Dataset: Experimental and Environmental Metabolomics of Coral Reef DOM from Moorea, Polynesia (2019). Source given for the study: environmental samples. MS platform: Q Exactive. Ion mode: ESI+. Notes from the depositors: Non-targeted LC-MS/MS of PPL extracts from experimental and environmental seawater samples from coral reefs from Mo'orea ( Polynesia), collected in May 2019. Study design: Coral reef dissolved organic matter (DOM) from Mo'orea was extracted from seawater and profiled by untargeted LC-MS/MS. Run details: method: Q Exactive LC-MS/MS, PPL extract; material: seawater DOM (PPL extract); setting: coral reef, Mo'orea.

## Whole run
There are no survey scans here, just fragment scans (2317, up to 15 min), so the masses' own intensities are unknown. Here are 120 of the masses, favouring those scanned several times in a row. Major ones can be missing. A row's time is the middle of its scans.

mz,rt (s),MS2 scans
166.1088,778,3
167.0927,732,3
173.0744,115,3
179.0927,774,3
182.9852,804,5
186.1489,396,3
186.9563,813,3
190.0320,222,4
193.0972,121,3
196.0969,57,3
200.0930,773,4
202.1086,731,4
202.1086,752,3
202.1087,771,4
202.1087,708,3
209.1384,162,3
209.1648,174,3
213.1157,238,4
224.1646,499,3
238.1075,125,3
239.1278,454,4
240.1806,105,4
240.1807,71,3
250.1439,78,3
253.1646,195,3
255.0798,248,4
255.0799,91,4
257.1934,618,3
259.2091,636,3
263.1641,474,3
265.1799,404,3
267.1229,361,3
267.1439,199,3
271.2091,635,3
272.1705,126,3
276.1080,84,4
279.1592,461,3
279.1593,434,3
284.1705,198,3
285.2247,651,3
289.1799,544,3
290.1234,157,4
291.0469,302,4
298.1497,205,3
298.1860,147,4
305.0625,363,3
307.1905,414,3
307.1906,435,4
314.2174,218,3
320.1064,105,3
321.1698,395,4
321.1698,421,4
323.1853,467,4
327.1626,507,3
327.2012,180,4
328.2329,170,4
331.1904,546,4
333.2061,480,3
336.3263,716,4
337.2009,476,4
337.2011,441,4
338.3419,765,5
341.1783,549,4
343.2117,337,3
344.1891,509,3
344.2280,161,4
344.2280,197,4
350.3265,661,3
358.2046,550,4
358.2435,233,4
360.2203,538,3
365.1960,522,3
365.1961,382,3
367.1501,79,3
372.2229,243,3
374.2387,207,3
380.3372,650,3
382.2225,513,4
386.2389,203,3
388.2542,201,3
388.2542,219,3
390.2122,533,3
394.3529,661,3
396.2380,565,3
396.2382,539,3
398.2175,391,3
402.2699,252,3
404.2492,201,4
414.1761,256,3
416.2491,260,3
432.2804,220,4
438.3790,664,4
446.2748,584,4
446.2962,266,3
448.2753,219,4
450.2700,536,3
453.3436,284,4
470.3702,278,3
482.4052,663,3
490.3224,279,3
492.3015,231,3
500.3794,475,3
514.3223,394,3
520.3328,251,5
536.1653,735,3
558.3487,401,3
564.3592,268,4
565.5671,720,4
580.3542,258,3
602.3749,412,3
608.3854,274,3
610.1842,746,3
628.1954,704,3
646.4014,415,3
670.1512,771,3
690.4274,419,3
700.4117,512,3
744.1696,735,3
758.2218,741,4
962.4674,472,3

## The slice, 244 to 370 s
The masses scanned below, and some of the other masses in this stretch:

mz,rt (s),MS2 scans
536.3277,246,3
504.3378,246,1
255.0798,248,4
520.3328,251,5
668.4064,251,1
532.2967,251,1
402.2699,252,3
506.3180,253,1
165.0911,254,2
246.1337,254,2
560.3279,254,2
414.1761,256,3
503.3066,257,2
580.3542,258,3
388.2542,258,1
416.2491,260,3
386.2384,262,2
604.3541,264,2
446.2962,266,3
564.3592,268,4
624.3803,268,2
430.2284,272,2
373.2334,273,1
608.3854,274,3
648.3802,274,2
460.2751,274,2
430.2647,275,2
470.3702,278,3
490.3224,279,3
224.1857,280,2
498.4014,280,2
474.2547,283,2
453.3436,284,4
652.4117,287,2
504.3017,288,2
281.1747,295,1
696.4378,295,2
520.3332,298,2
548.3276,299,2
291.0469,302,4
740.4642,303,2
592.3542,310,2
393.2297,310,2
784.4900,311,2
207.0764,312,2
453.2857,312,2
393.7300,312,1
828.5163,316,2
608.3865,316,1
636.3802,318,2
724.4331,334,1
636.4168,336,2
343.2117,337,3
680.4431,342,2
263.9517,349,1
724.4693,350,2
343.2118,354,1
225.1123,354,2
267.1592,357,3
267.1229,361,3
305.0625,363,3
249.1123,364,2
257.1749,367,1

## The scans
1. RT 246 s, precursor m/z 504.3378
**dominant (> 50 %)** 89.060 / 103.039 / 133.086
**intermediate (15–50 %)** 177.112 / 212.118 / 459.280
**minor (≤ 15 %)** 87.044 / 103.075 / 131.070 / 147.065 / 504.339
Ion formula probably C22H50NO11+. Estimated probability 0.58.
Candidates for C22H46O11 [M+NH4]+, with the chance of each: CCOCCOCCOCCOCCOCCOCCOCCOCCOCCOCCO, p=24% | not listed, p=76%
Assigned peaks: m/z 87.044 C4H7O2+ | m/z 89.060 C4H9O2+ | m/z 103.039 C4H7O3+ | m/z 103.075 C5H11O2+ | m/z 131.070 C6H11O3+ | m/z 133.086 C6H13O3+ | m/z 147.065 C6H11O4+ | m/z 177.112 C8H17O4+ | m/z 459.280 C20H43O11+ (C2H7N lost) | m/z 504.339 precursor

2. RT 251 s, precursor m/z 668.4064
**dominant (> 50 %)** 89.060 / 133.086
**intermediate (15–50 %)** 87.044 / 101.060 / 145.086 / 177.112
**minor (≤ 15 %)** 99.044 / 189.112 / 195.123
Likely formula C28H58O16 ([M+NH4]+, ion C28H62NO16+). Estimated probability 0.96.
Assigned peaks: m/z 87.044 C4H7O2+ | m/z 89.060 C4H9O2+ | m/z 99.044 C5H7O2+ | m/z 101.060 C5H9O2+ | m/z 133.086 C6H13O3+ | m/z 145.086 C7H13O3+ | m/z 177.112 C8H17O4+ | m/z 189.112 C9H17O4+ | m/z 195.123 C8H19O5+

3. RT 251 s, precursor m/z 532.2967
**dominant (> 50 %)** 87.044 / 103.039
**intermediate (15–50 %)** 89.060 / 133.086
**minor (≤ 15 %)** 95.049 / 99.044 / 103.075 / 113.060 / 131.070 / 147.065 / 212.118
Likely formula C22H42O13 ([M+NH4]+, ion C22H46NO13+). Estimated probability 0.98. Class: Carboxylic acids and derivatives.
Candidates for C22H42O13 [M+NH4]+, with the chance of each: CC(=O)OCCOCCOCCOCCOCCOCCOCCOCCOCCOCC(=O)O, p=43% | O=CCOCCOCCOCCOCCOCCOCCOCCOCCOCCOCC(=O)O, p=11% | COC(=O)CCOCCOCCOCCOCCOCCOCCOCCOCCOCC(=O)O, p=9% | not listed, p=37%
Assigned peaks: m/z 87.044 C4H7O2+ | m/z 89.060 C4H9O2+ | m/z 95.049 C6H7O+ | m/z 99.044 C5H7O2+ | m/z 103.039 C4H7O3+ | m/z 103.075 C5H11O2+ | m/z 113.060 C6H9O2+ | m/z 131.070 C6H11O3+ | m/z 133.086 C6H13O3+ | m/z 147.065 C6H11O4+

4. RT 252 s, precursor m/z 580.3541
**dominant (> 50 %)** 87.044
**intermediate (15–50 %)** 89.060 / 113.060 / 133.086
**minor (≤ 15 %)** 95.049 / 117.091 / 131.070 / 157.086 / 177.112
Ion formula probably C24H54NO14+. Estimated probability 0.66. Class: Organooxygen compounds.
Candidates for C24H50O14 [M+NH4]+, with the chance of each: OCCOCCOCCOCCOCCOCCOCCOCCOCCOCCOCCOCCOO, p=20% | OCCOCCOCCOCCOCCOCCOOCCOCCOCCOCCOCCOCCO, p=4% | not listed, p=76%
Assigned peaks: m/z 87.044 C4H7O2+ | m/z 89.060 C4H9O2+ | m/z 95.049 C6H7O+ | m/z 113.060 C6H9O2+ | m/z 117.091 C6H13O2+ | m/z 131.070 C6H11O3+ | m/z 133.086 C6H13O3+ | m/z 157.086 C8H13O3+ | m/z 177.112 C8H17O4+

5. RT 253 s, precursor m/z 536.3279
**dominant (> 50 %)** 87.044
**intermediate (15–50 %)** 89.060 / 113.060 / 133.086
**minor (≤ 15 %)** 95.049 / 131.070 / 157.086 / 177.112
Likely formula C22H46O13 ([M+NH4]+, ion C22H50NO13+). Estimated probability 0.84. Class: Organooxygen compounds.
Assigned peaks: m/z 87.044 C4H7O2+ | m/z 89.060 C4H9O2+ | m/z 95.049 C6H7O+ | m/z 113.060 C6H9O2+ | m/z 131.070 C6H11O3+ | m/z 133.086 C6H13O3+ | m/z 157.086 C8H13O3+ | m/z 177.112 C8H17O4+

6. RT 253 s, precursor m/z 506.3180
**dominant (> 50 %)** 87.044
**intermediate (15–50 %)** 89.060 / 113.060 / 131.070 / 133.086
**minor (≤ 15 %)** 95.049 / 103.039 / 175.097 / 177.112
Ion formula probably C21H48NO12+. Estimated probability 0.69. Class: Organooxygen compounds.
Candidates for C21H44O12 [M+NH4]+, with the chance of each: OCCOCCOCC(COCCOCCO)(COCCOCCO)COCCOCCO, p=10% | COC(O)COCCOCCOCCOCCOCCOCCOCCOCCOCCO, p=5% | not listed, p=85%
Assigned peaks: m/z 87.044 C4H7O2+ | m/z 89.060 C4H9O2+ | m/z 95.049 C6H7O+ | m/z 103.039 C4H7O3+ | m/z 113.060 C6H9O2+ | m/z 131.070 C6H11O3+ | m/z 133.086 C6H13O3+ | m/z 175.097 C8H15O4+ | m/z 177.112 C8H17O4+

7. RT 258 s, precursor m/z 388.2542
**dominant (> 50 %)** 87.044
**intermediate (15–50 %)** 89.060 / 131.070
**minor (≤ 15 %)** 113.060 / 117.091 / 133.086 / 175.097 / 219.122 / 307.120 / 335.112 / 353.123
Tentatively Octaethylene glycol, OCCOCCOCCOCCOCCOCCOCCOCCO (C16H34O9, [M+NH4]+). Estimated probability 0.55.
Candidates for C16H34O9 [M+NH4]+, with the chance of each: Octaethylene glycol, OCCOCCOCCOCCOCCOCCOCCOCCO, p=55% | not listed, p=45%
Assigned peaks: m/z 87.044 C4H7O2+ | m/z 89.060 C4H9O2+ | m/z 113.060 C6H9O2+ | m/z 117.091 C6H13O2+ | m/z 131.070 C6H11O3+ | m/z 133.086 C6H13O3+ | m/z 175.097 C8H15O4+

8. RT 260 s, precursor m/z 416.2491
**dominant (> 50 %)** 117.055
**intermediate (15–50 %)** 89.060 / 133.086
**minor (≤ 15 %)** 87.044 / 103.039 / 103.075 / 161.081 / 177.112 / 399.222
Tentatively COC(=O)COCCOCCOCCOCCOCCOCCOCCO or a related isomer (C17H34O10, [M+NH4]+). Estimated probability 0.52. Class: Carboxylic acids and derivatives.
Candidates for C17H34O10 [M+NH4]+, with the chance of each: COC(=O)COCCOCCOCCOCCOCCOCCOCCO, p=38% | not listed, p=62%
Assigned peaks: m/z 87.044 C4H7O2+ | m/z 89.060 C4H9O2+ | m/z 103.039 C4H7O3+ | m/z 103.075 C5H11O2+ | m/z 117.055 C5H9O3+ | m/z 133.086 C6H13O3+ | m/z 161.081 C7H13O4+ | m/z 177.112 C8H17O4+ | m/z 399.222 C17H35O10+ (NH3 lost)

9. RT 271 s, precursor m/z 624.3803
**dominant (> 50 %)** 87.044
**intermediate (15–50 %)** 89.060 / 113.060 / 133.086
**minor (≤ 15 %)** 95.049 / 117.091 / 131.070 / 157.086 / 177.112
Ion formula probably C26H58NO15+. This ion alone may not settle the call. Estimated probability 0.78.
Assigned peaks: m/z 87.044 C4H7O2+ | m/z 89.060 C4H9O2+ | m/z 95.049 C6H7O+ | m/z 113.060 C6H9O2+ | m/z 117.091 C6H13O2+ | m/z 131.070 C6H11O3+ | m/z 133.086 C6H13O3+ | m/z 157.086 C8H13O3+ | m/z 177.112 C8H17O4+

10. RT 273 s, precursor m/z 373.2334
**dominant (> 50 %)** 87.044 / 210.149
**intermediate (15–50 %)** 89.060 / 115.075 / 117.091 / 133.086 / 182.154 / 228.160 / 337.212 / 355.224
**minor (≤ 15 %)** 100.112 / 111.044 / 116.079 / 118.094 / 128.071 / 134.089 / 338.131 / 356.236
Likely formula C18H32N2O6 ([M+H]+, ion C18H33N2O6+). Estimated probability 0.92.
Candidates for C18H32N2O6 [M+H]+, with the chance of each: O=C(O)CCCCC(=O)NCCCCCCNC(=O)CCCCC(=O)O, p=23% | CC1(C)OC(=O)N(CCCCCCN2C(=O)OC(C)(C)C2(C)O)C1(C)O, p=9% | not listed, p=68%
Assigned peaks: m/z 87.044 C4H7O2+ | m/z 89.060 C4H9O2+ | m/z 100.112 C6H14N+ | m/z 111.044 C6H7O2+ | m/z 115.075 C6H11O2+ | m/z 117.091 C6H13O2+ | m/z 128.071 C6H10NO2+ | m/z 133.086 C6H13O3+ | m/z 182.154 C11H20NO+ | m/z 210.149 C12H20NO2+ | m/z 228.160 C12H22NO3+ | m/z 337.212 C18H29N2O4+ (2 H2O lost) | m/z 355.224 C18H31N2O5+ (H2O lost)

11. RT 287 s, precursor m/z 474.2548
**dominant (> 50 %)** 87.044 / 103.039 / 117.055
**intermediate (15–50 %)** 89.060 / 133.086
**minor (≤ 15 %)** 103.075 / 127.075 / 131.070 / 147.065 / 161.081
Likely formula C19H36O12 ([M+NH4]+, ion C19H40NO12+). Estimated probability 0.94. Class: Carboxylic acids and derivatives.
Candidates for C19H36O12 [M+NH4]+, with the chance of each: COC(=O)COCCOCCOCCOCCOCCOCCOCCOCC(=O)O, p=46% | not listed, p=54%
Assigned peaks: m/z 87.044 C4H7O2+ | m/z 89.060 C4H9O2+ | m/z 103.039 C4H7O3+ | m/z 103.075 C5H11O2+ | m/z 117.055 C5H9O3+ | m/z 127.075 C7H11O2+ | m/z 131.070 C6H11O3+ | m/z 133.086 C6H13O3+ | m/z 147.065 C6H11O4+ | m/z 161.081 C7H13O4+

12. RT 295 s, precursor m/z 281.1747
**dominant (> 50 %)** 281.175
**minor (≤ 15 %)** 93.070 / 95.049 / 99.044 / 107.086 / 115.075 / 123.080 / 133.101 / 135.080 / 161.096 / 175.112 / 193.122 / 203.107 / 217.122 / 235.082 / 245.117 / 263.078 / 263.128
Composition C16H25O4+; not identified further. Estimated probability 0.91.
Assigned peaks: m/z 93.070 C7H9+ | m/z 95.049 C6H7O+ | m/z 99.044 C5H7O2+ | m/z 107.086 C8H11+ | m/z 115.075 C6H11O2+ | m/z 123.080 C8H11O+ | m/z 133.101 C10H13+ | m/z 135.080 C9H11O+ | m/z 161.096 C11H13O+ | m/z 175.112 C12H15O+ | m/z 193.122 C12H17O2+ (C4H8O2 lost) | m/z 203.107 C13H15O2+ | m/z 217.122 C14H17O2+ | m/z 281.175 precursor

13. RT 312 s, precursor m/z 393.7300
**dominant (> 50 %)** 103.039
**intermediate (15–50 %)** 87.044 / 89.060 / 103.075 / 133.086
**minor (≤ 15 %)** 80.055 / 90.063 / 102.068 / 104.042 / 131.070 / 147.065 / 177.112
By mass alone: 147.065 C6H11O4+, 133.086 C6H13O3+, 131.070 C6H11O3+, 103.075 C5H11O2+, 103.039 C4H7O3+, 89.060 C4H9O2+, 87.044 C4H7O2+. Often a marker: 133.086 (polyethylene glycol unit), 89.060 (polyethylene glycol unit); isomers are possible. No confident formula. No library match.

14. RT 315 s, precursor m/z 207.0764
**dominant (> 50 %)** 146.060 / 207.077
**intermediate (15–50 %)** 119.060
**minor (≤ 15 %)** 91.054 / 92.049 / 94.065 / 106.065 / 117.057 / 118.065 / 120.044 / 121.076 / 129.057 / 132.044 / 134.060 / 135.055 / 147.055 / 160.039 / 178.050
Likely formula C10H10N2O3 ([M+H]+, ion C10H11N2O3+). Estimated probability 0.86.
Assigned peaks: m/z 91.054 C7H7+ | m/z 92.049 C6H6N+ | m/z 94.065 C6H8N+ | m/z 106.065 C7H8N+ | m/z 118.065 C8H8N+ (C2H3NO3 lost) | m/z 119.060 C7H7N2+ (C3H4O3 lost) | m/z 120.044 C7H6NO+ (C3H5NO2 lost) | m/z 121.076 C7H9N2+ (C3H2O3 lost) | m/z 132.044 C8H6NO+ (C2H5NO2 lost) | m/z 134.060 C8H8NO+ (C2H3NO2 lost) | m/z 135.055 C7H7N2O+ (C3H4O2 lost) | m/z 146.060 C9H8NO+ (CH3NO2 lost) | m/z 147.055 C8H7N2O+ (C2H4O2 lost) | m/z 160.039 C9H6NO2+ (CH5NO lost) | m/z 178.050 C9H8NO3+ (CH3N lost) | m/z 207.077 precursor

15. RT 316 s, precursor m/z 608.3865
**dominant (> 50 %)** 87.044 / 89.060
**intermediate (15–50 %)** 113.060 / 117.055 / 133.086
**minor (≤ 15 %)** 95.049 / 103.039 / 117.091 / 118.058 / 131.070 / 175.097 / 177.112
[M+NH4]+ of C26H54O14, probably HO-PEG13-OH, OCCOCCOCCOCCOCCOCCOCCOCCOCCOCCOCCOCCOCCO. Estimated probability 0.79. Class: Organooxygen compounds.
Candidates for C26H54O14 [M+NH4]+, with the chance of each: HO-PEG13-OH, OCCOCCOCCOCCOCCOCCOCCOCCOCCOCCOCCOCCOCCO, p=79% | not listed, p=21%
Assigned peaks: m/z 87.044 C4H7O2+ | m/z 89.060 C4H9O2+ from *CCOCCO | m/z 95.049 C6H7O+ | m/z 103.039 C4H7O3+ | m/z 113.060 C6H9O2+ | m/z 117.055 C5H9O3+ | m/z 117.091 C6H13O2+ | m/z 131.070 C6H11O3+ | m/z 133.086 C6H13O3+ from *CCOCCOCCO | m/z 175.097 C8H15O4+ | m/z 177.112 C8H17O4+ from *CCOCCOCCOCCO

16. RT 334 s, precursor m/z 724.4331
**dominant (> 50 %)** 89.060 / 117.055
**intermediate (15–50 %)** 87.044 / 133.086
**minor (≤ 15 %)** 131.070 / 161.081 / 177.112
Likely formula C31H62O17 ([M+NH4]+, ion C31H66NO17+). Estimated probability 0.96.
Candidates for C31H62O17 [M+NH4]+, with the chance of each: COC(=O)COCCOCCOCCOCCOCCOCCOCCOCCOCCOCCOCCOCCOCCOCCO, p=44% | O=C(O)CCOCCOCCOCCOCCOCCOCCOCCOCCOCCOCCOCCOCCOCCOCCO, p=9% | not listed, p=47%
Assigned peaks: m/z 87.044 C4H7O2+ | m/z 89.060 C4H9O2+ | m/z 117.055 C5H9O3+ | m/z 131.070 C6H11O3+ | m/z 133.086 C6H13O3+ | m/z 161.081 C7H13O4+ | m/z 177.112 C8H17O4+

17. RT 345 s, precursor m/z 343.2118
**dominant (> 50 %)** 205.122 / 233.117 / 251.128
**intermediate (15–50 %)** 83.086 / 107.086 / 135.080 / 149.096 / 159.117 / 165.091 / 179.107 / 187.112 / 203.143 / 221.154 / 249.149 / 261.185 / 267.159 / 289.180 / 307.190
Ion formula probably C18H31O6+. Estimated probability 0.81.
Assigned peaks: m/z 83.086 C6H11+ | m/z 107.086 C8H11+ | m/z 135.080 C9H11O+ | m/z 149.096 C10H13O+ | m/z 159.117 C12H15+ | m/z 165.091 C10H13O2+ | m/z 179.107 C11H15O2+ | m/z 187.112 C13H15O+ | m/z 221.154 C14H21O2+ | m/z 249.149 C15H21O3+ | m/z 261.185 C17H25O2+ | m/z 267.159 C15H23O4+ (C3H8O2 lost) | m/z 289.180 C18H25O3+ (3 H2O lost) | m/z 307.190 C18H27O4+ (2 H2O lost)

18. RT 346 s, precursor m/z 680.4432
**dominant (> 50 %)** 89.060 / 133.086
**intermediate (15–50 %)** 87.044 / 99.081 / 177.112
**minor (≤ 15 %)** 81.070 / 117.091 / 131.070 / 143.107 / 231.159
Likely formula C30H62O15 ([M+NH4]+, ion C30H66NO15+). Estimated probability 0.85. Class: Organooxygen compounds.
Candidates for C30H62O15 [M+NH4]+, with the chance of each: CCOCCOCCOCCOCCOCCOCCOCCOCCOCCOCCOCCOCCOCCOCCO, p=43% | OCCOCCOCCOCCOCCOCCOCCCCOCCOCCOCCOCCOCCOCCOCCO, p=17% | not listed, p=40%
Assigned peaks: m/z 81.070 C6H9+ | m/z 87.044 C4H7O2+ | m/z 89.060 C4H9O2+ | m/z 99.081 C6H11O+ | m/z 117.091 C6H13O2+ | m/z 131.070 C6H11O3+ | m/z 133.086 C6H13O3+ | m/z 143.107 C8H15O2+ | m/z 177.112 C8H17O4+ | m/z 231.159 C12H23O4+

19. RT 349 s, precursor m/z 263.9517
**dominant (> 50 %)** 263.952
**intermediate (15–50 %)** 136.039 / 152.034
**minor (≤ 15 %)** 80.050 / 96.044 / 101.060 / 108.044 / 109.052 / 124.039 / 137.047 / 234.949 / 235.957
No confident formula. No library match.

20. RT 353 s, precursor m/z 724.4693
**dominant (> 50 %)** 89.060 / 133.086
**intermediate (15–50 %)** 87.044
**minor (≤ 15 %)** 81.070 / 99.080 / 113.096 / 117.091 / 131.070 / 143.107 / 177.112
Ion formula probably C32H70NO16+. Estimated probability 0.59.
Candidates for C32H66O16 [M+NH4]+, with the chance of each: OCCOCCOCCOCCOCCOCCOCCOCCCCOCCOCCOCCOCCOCCOCCOCCO (in silico), p=11% | CCOCCOCCOCCOCCOCCOCCOCCOCCOCCOCCOCCOCCOCCOCCOCCO, p=4% | not listed, p=85%
Assigned peaks: m/z 81.070 C6H9+ | m/z 87.044 C4H7O2+ | m/z 89.060 C4H9O2+ | m/z 99.080 C6H11O+ | m/z 113.096 C7H13O+ | m/z 117.091 C6H13O2+ | m/z 131.070 C6H11O3+ | m/z 133.086 C6H13O3+ | m/z 143.107 C8H15O2+ | m/z 177.112 C8H17O4+

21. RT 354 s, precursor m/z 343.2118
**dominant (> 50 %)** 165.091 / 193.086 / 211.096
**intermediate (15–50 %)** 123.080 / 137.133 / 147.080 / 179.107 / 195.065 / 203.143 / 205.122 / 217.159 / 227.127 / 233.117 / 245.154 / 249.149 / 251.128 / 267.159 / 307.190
Likely formula C18H30O6 ([M+H]+, ion C18H31O6+). Estimated probability 0.80.
Assigned peaks: m/z 123.080 C8H11O+ | m/z 137.133 C10H17+ | m/z 147.080 C10H11O+ | m/z 165.091 C10H13O2+ | m/z 179.107 C11H15O2+ | m/z 211.096 C11H15O4+ | m/z 217.159 C15H21O+ | m/z 227.127 C12H19O4+ | m/z 245.154 C16H21O2+ | m/z 249.149 C15H21O3+ | m/z 267.159 C15H23O4+ (C3H8O2 lost) | m/z 307.190 C18H27O4+ (2 H2O lost)

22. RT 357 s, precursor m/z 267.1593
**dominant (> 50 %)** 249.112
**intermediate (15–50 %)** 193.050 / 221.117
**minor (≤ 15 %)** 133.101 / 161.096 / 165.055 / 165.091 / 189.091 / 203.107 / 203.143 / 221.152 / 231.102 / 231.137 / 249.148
Composition C15H23O4+; not identified further. Much of the strong signal is not assigned to this ion.

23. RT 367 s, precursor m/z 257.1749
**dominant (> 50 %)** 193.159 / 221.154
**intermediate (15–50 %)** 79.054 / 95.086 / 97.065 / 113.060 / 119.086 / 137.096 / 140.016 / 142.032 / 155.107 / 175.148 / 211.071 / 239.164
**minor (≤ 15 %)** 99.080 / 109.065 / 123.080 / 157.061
Likely formula C14H24O4 ([M+H]+, ion C14H25O4+). Estimated probability 0.80.
Assigned peaks: m/z 79.054 C6H7+ | m/z 95.086 C7H11+ | m/z 97.065 C6H9O+ | m/z 99.080 C6H11O+ | m/z 109.065 C7H9O+ | m/z 113.060 C6H9O2+ | m/z 119.086 C9H11+ | m/z 123.080 C8H11O+ | m/z 137.096 C9H13O+ | m/z 155.107 C9H15O2+ | m/z 175.148 C13H19+ | m/z 193.159 C13H21O+ (CH2O2 + H2O lost) | m/z 221.154 C14H21O2+ (2 H2O lost) | m/z 239.164 C14H23O3+ (H2O lost)

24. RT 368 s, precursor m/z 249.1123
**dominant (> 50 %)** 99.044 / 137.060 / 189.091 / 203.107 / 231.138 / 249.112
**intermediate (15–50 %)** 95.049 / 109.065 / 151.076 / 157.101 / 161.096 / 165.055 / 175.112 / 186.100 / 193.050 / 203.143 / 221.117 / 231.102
Composition C14H17O4+; not identified further. Estimated probability 0.99.
Assigned peaks: m/z 95.049 C6H7O+ | m/z 99.044 C5H7O2+ | m/z 109.065 C7H9O+ | m/z 137.060 C8H9O2+ | m/z 151.076 C9H11O2+ (C5H6O2 lost) | m/z 157.101 C12H13+ (C2H4O4 lost) | m/z 161.096 C11H13O+ (C3H4O3 lost) | m/z 165.055 C9H9O3+ (C5H8O lost) | m/z 175.112 C12H15O+ (C2H2O3 lost) | m/z 189.091 C12H13O2+ (C2H4O2 lost) | m/z 193.050 C10H9O4+ (C4H8 lost) | m/z 203.107 C13H15O2+ (CH2O2 lost) | m/z 221.117 C13H17O3+ (CO lost) | m/z 231.102 C14H15O3+ (H2O lost) | m/z 249.112 precursor

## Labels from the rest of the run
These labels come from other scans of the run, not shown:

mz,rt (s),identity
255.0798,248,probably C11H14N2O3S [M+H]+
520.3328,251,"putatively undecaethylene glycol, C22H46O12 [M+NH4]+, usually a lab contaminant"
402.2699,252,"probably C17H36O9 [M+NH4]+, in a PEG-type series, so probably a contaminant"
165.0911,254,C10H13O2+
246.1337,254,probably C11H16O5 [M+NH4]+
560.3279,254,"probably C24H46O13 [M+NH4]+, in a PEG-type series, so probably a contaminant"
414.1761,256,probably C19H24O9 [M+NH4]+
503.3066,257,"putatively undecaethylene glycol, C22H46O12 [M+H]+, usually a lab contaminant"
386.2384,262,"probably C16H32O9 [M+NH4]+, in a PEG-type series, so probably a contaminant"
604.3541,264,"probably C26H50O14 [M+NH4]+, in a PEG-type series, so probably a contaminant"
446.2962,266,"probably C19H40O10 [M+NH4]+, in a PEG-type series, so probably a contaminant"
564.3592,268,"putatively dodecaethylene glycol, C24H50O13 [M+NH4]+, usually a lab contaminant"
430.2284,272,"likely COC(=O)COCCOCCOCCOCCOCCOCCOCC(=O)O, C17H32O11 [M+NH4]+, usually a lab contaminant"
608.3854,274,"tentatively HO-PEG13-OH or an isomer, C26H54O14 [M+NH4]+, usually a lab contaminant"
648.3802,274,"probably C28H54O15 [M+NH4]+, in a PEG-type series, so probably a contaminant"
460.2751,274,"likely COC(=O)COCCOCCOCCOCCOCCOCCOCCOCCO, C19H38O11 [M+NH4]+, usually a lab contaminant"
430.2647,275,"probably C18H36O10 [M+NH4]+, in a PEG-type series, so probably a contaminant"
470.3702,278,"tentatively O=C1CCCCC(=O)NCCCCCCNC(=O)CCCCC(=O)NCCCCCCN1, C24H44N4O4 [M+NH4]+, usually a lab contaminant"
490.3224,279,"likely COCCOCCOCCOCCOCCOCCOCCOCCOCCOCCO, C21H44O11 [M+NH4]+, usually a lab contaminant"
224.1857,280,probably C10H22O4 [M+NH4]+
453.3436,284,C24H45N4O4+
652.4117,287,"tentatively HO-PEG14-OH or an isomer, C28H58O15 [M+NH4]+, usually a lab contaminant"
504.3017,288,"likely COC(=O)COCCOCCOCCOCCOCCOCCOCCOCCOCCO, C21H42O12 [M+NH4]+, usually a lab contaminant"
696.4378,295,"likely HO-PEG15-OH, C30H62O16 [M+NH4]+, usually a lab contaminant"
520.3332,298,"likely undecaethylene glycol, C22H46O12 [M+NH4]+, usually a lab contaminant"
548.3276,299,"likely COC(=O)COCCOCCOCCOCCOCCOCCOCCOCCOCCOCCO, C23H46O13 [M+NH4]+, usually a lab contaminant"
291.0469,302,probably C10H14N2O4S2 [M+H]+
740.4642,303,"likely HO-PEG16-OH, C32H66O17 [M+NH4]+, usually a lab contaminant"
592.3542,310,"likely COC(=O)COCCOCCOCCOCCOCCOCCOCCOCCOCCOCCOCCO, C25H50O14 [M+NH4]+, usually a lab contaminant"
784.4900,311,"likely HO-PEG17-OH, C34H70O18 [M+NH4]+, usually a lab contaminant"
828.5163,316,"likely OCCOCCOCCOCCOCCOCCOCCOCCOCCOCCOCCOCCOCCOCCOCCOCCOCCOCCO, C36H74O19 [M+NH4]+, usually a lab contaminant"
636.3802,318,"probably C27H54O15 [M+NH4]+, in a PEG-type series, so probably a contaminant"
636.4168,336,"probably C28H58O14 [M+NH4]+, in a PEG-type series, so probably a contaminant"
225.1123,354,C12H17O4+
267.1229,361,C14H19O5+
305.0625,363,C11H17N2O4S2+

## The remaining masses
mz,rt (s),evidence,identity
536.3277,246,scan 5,"probably C22H46O13 [M+NH4]+, in a PEG-type series, so probably a contaminant"
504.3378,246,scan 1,"tentatively C22H50NO11+, in a PEG-type series, so probably a contaminant"
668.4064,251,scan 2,"probably C28H58O16 [M+NH4]+, in a PEG-type series, so probably a contaminant"
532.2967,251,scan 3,probably C22H42O13 [M+NH4]+
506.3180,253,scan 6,"tentatively C21H48NO12+, in a PEG-type series, so probably a contaminant"
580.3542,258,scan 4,"tentatively C24H54NO14+, in a PEG-type series, so probably a contaminant"
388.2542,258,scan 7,"tentatively Octaethylene glycol, C16H34O9 [M+NH4]+, usually a lab contaminant"
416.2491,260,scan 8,"tentatively COC(=O)COCCOCCOCCOCCOCCOCCOCCO or an isomer, C17H34O10 [M+NH4]+, usually a lab contaminant"
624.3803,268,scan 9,"tentatively C26H58NO15+, in a PEG-type series, so probably a contaminant"
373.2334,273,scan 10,probably C18H32N2O6 [M+H]+
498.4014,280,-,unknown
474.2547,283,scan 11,probably C19H36O12 [M+NH4]+
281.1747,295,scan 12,C16H25O4+
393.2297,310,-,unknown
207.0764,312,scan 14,probably C10H10N2O3 [M+H]+
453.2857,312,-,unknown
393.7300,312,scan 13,unknown
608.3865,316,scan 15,"likely HO-PEG13-OH, C26H54O14 [M+NH4]+, usually a lab contaminant"
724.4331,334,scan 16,"probably C31H62O17 [M+NH4]+, in a PEG-type series, so probably a contaminant"
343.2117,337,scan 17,tentatively C18H31O6+
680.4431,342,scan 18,"probably C30H62O15 [M+NH4]+, in a PEG-type series, so probably a contaminant"
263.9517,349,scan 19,unknown
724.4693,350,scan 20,"tentatively C32H70NO16+, in a PEG-type series, so probably a contaminant"
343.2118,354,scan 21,probably C18H30O6 [M+H]+
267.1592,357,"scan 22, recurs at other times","probably C15H23O4+ (the spectrum may be mixed) (perhaps background, or a peak's tail)"
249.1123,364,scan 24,C14H17O4+
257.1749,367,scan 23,probably C14H24O4 [M+H]+